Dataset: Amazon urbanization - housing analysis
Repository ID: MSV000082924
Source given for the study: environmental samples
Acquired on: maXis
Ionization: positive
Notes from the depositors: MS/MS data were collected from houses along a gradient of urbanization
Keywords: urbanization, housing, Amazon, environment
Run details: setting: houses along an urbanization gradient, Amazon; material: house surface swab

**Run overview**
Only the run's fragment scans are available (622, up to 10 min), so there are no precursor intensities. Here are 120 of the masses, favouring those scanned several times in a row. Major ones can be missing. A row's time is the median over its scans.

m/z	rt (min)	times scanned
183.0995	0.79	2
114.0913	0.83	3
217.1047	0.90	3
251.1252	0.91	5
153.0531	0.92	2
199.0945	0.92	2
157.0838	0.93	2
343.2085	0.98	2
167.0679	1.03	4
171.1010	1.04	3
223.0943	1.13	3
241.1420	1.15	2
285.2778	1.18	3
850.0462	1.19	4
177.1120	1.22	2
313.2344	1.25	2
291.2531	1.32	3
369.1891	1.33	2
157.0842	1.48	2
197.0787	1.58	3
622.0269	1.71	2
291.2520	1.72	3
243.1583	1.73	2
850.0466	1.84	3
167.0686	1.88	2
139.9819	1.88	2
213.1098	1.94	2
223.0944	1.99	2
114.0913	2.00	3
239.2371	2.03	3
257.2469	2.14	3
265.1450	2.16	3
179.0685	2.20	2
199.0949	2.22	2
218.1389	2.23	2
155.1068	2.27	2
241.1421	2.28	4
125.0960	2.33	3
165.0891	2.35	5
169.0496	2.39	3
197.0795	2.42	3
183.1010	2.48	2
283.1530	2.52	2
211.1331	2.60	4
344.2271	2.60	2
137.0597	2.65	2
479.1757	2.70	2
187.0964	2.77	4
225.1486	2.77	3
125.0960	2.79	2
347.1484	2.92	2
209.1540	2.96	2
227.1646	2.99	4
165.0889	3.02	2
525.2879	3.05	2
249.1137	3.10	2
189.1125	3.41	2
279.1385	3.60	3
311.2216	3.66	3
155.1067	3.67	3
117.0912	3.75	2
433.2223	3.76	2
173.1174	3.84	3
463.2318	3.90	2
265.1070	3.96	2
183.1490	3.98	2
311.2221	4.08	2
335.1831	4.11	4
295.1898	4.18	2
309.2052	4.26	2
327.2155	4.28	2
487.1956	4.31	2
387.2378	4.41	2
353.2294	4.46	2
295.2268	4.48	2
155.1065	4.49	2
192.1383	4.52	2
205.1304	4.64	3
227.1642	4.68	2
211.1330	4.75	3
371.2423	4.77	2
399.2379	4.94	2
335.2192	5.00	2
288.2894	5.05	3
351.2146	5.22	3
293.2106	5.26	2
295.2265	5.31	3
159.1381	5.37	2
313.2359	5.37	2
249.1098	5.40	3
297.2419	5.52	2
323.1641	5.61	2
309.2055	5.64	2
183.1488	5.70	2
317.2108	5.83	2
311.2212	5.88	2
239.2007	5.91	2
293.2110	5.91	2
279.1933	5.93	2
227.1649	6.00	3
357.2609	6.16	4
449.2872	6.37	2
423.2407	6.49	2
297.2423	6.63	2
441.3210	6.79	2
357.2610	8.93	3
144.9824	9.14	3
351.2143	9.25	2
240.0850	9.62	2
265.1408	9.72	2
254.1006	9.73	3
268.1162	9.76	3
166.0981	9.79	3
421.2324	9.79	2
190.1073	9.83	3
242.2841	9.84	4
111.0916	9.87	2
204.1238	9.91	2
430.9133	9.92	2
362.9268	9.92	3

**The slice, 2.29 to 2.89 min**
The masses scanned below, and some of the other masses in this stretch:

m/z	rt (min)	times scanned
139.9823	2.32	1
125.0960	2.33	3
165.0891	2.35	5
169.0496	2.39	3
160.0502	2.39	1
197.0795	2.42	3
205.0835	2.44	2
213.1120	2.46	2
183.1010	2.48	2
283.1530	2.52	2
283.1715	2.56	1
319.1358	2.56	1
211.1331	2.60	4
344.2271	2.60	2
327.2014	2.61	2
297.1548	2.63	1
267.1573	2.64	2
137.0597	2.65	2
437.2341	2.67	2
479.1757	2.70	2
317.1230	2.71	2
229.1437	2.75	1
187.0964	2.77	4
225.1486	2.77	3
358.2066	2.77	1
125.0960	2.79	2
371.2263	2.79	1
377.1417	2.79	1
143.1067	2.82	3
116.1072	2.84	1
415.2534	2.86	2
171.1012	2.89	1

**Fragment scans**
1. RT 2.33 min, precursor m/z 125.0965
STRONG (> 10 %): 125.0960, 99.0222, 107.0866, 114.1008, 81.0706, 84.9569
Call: Ion formula probably C8H13O+. This scan alone may not settle the call.

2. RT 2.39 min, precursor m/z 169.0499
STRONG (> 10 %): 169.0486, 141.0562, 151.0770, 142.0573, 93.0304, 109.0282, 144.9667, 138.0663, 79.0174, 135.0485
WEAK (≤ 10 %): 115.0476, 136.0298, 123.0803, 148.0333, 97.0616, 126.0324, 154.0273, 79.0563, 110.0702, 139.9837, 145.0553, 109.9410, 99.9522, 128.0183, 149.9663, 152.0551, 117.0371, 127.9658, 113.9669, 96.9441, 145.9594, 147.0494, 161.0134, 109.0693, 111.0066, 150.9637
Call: Ion formula probably C8H9O4+.

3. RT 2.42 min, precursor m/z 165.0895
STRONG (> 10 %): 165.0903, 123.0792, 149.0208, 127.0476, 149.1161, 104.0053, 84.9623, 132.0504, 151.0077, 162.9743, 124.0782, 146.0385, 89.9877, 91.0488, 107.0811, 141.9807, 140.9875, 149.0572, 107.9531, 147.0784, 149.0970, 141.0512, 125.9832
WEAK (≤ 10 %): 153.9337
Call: Ion formula probably C10H13O2+. This ion alone may not settle the call. Much of the strong signal is not assigned to this ion.

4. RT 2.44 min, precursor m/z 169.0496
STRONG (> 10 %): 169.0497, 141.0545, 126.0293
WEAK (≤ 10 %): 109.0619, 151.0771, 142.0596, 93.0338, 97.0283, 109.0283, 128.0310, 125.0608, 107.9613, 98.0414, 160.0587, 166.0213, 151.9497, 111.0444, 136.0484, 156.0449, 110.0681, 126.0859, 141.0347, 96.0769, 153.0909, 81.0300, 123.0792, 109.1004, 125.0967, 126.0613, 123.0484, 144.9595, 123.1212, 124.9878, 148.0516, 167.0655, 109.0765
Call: The ion is C8H9O4+.

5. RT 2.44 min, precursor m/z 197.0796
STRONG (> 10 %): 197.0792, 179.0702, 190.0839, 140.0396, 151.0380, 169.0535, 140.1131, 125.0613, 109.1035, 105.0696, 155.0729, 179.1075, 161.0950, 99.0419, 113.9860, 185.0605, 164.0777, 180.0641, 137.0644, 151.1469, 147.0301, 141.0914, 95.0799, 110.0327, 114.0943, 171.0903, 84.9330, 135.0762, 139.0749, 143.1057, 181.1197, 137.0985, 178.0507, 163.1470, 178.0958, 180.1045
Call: Ion formula probably C10H13O4+. Much of the strong signal is not assigned to this ion.

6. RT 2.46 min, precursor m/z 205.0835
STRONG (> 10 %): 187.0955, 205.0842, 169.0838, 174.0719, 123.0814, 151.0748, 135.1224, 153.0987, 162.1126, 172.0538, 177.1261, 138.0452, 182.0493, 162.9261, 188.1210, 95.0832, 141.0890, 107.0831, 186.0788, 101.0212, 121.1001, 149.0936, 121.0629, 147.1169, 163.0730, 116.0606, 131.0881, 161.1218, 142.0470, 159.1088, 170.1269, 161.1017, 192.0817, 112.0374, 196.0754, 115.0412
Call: Ion formula probably C10H14NaO3+. This ion alone may not settle the call.

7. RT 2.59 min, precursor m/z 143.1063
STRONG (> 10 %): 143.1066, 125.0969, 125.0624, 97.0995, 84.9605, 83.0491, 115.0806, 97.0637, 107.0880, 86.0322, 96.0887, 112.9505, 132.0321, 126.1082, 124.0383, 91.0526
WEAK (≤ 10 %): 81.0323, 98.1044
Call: The ion is C8H15O2+.

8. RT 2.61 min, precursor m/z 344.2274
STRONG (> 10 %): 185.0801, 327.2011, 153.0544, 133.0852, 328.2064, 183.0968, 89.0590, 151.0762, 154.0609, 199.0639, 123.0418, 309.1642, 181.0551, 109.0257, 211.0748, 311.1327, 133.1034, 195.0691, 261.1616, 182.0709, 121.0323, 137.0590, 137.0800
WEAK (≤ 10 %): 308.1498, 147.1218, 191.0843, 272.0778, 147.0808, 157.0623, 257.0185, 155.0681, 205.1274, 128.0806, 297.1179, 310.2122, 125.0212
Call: [M+NH4]+ of C14H30O8; best candidate, uncertain: heptaethylene glycol, OCCOCCOCCOCCOCCOCCOCCO. This scan alone may not settle the call. Confidence 0.66.
Ranked candidates for C14H30O8 [M+NH4]+: 66% heptaethylene glycol, OCCOCCOCCOCCOCCOCCOCCO | 34% something else
Peak formulas, by exact mass: 89.0590 C4H9O2+ | 133.0852 C6H13O3+ | 137.0590 C8H9O2+ | 137.0800 C5H13O4+ | 147.0808 C10H11O+ | 151.0762 C9H11O2+ | 153.0544 C8H9O3+ | 185.0801 C9H13O4+ | 327.2011 C14H31O8+ (NH3 lost)

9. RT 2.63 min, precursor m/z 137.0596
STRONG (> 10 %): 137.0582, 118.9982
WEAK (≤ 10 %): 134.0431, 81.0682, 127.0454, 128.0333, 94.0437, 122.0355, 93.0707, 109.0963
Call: Ion formula probably C8H9O2+.

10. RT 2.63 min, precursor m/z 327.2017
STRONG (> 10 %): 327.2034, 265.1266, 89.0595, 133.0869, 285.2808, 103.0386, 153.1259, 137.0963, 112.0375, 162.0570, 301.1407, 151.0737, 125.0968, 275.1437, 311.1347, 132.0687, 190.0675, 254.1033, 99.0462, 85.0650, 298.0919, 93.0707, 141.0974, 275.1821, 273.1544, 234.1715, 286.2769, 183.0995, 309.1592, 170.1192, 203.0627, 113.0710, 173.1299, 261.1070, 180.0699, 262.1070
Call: Elutes with scan 8, and together they fit one molecule, C14H30O8, as [M+NH4]+ there and [M+H]+ here. [M+H]+ of C14H30O8; best candidate, uncertain: heptaethylene glycol, OCCOCCOCCOCCOCCOCCOCCO. Much of the strong signal is not assigned to this ion.

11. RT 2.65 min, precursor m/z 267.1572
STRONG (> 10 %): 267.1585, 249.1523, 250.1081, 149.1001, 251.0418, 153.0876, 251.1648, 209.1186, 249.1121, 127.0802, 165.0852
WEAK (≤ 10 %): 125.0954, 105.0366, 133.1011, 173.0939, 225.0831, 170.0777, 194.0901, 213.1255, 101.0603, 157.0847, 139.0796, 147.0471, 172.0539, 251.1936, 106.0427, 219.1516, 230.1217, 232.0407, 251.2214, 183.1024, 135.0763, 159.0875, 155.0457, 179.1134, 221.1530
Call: Ion formula probably C15H23O4+. The call may need more than this one scan.

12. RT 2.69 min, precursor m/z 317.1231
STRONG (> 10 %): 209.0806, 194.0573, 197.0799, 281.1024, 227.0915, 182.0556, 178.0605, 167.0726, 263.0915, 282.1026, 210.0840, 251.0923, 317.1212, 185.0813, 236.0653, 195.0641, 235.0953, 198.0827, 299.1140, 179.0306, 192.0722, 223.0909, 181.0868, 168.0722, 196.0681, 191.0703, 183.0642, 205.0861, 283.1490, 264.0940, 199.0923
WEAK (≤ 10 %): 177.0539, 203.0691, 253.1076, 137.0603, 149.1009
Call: The ion is C14H21O8+. May be an in-source fragment. Confidence 1.00.
Peak formulas, by exact mass: 137.0603 C8H9O2+ (C6H12O6 lost) | 181.0868 C10H13O3+ (C4H8O5 lost) | 183.0642 C9H11O4+ (C5H10O4 lost) | 185.0813 C9H13O4+ (C5H8O4 lost) | 191.0703 C11H11O3+ | 194.0573 C10H10O4+• | 195.0641 C10H11O4+ (C4H10O4 lost) | 197.0799 C10H13O4+ (C4H8O4 lost) | 203.0691 C12H11O3+ | 205.0861 C12H13O3+ | 209.0806 C11H13O4+ (C3H8O4 lost) | 227.0915 C11H15O5+ (C3H6O3 lost) | 235.0953 C13H15O4+ | 251.0923 C13H15O5+ | 253.1076 C13H17O5+ (CH2O2 + H2O lost) | 263.0915 C14H15O5+ (3 H2O lost) | 281.1024 C14H17O6+ (2 H2O lost) | 299.1140 C14H19O7+ (H2O lost) | 317.1212 C14H21O8+ precursor

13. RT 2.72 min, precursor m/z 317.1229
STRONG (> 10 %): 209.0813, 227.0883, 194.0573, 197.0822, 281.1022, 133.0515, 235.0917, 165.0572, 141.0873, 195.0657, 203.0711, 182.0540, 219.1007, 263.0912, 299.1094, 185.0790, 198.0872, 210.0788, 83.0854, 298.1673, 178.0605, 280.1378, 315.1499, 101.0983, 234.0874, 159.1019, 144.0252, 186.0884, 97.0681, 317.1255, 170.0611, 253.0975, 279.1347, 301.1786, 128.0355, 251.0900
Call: Ion formula probably C14H21O8+. May be an in-source fragment.

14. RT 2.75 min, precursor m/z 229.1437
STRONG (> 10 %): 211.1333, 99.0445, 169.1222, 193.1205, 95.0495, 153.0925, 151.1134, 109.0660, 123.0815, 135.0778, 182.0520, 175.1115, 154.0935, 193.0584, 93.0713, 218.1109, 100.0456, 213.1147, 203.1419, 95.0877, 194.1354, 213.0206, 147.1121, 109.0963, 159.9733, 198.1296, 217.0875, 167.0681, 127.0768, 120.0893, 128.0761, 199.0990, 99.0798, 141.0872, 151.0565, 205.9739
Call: Ion formula probably C12H21O4+.

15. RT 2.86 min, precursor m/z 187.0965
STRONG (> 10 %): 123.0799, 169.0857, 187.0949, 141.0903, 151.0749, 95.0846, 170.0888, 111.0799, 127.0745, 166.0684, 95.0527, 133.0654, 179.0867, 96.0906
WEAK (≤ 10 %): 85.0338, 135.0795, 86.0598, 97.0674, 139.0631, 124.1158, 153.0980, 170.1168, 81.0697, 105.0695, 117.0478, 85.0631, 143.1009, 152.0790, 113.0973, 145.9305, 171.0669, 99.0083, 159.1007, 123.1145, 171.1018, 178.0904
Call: Likely formula C9H14O4 ([M+H]+, ion C9H15O4+). Confidence 0.77.
Peak formulas, by exact mass: 81.0697 C6H9+ (C3H6O4 lost) | 95.0846 C7H11+ (C2H4O4 lost) | 99.0083 C4H3O3+ (C5H12O lost) | 105.0695 C8H9+ | 111.0799 C7H11O+ (C2H4O3 lost) | 123.0799 C8H11O+ (CH2O2 + H2O lost) | 127.0745 C7H11O2+ (C2H4O2 lost) | 133.0654 C9H9O+ (3 H2O lost) | 141.0903 C8H13O2+ (CH2O2 lost) | 151.0749 C9H11O2+ (2 H2O lost) | 159.1007 C8H15O3+ (CO lost) | 169.0857 C9H13O3+ (H2O lost) | 187.0949 C9H15O4+ precursor

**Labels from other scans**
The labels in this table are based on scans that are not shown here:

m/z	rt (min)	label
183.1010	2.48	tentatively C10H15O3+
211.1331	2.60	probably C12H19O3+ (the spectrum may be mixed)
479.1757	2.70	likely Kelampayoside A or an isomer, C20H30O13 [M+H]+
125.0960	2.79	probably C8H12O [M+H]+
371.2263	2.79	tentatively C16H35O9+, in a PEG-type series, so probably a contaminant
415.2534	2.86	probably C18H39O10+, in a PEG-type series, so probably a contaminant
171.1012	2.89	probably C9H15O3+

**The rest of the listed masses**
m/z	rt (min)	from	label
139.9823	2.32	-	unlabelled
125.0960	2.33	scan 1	tentatively C8H13O+
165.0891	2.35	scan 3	tentatively C10H13O2+ (the spectrum may be mixed)
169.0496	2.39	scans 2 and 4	tentatively C8H9O4+
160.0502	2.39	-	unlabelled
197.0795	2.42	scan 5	tentatively C10H13O4+ (the spectrum may be mixed)
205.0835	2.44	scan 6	tentatively C10H14NaO3+
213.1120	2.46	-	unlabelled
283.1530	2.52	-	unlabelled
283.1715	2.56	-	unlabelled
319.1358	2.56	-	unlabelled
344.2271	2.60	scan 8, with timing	probably [M+NH4]+ of the molecule that gives 327.2014 (tentatively heptaethylene glycol), usually a lab contaminant
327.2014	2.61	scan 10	tentatively heptaethylene glycol, C14H30O8 [M+H]+ (the spectrum may be mixed), usually a lab contaminant
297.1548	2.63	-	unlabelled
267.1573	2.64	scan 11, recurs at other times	tentatively C15H23O4+ (perhaps background, or a peak's tail)
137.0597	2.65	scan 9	tentatively C8H9O2+
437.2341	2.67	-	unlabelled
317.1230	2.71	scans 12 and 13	C14H21O8+
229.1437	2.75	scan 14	tentatively C12H21O4+
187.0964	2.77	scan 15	probably C9H14O4 [M+H]+
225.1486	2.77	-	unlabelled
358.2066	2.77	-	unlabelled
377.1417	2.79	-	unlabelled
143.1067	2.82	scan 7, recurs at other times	probably C8H15O2+ (perhaps background, or a peak's tail)
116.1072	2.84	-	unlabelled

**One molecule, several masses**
- At 2.61 min, 2 masses probably come from one molecule, tentatively heptaethylene glycol (C14H30O8), usually a lab contaminant: 327.2014 [M+H]+ and 344.2271 [M+NH4]+.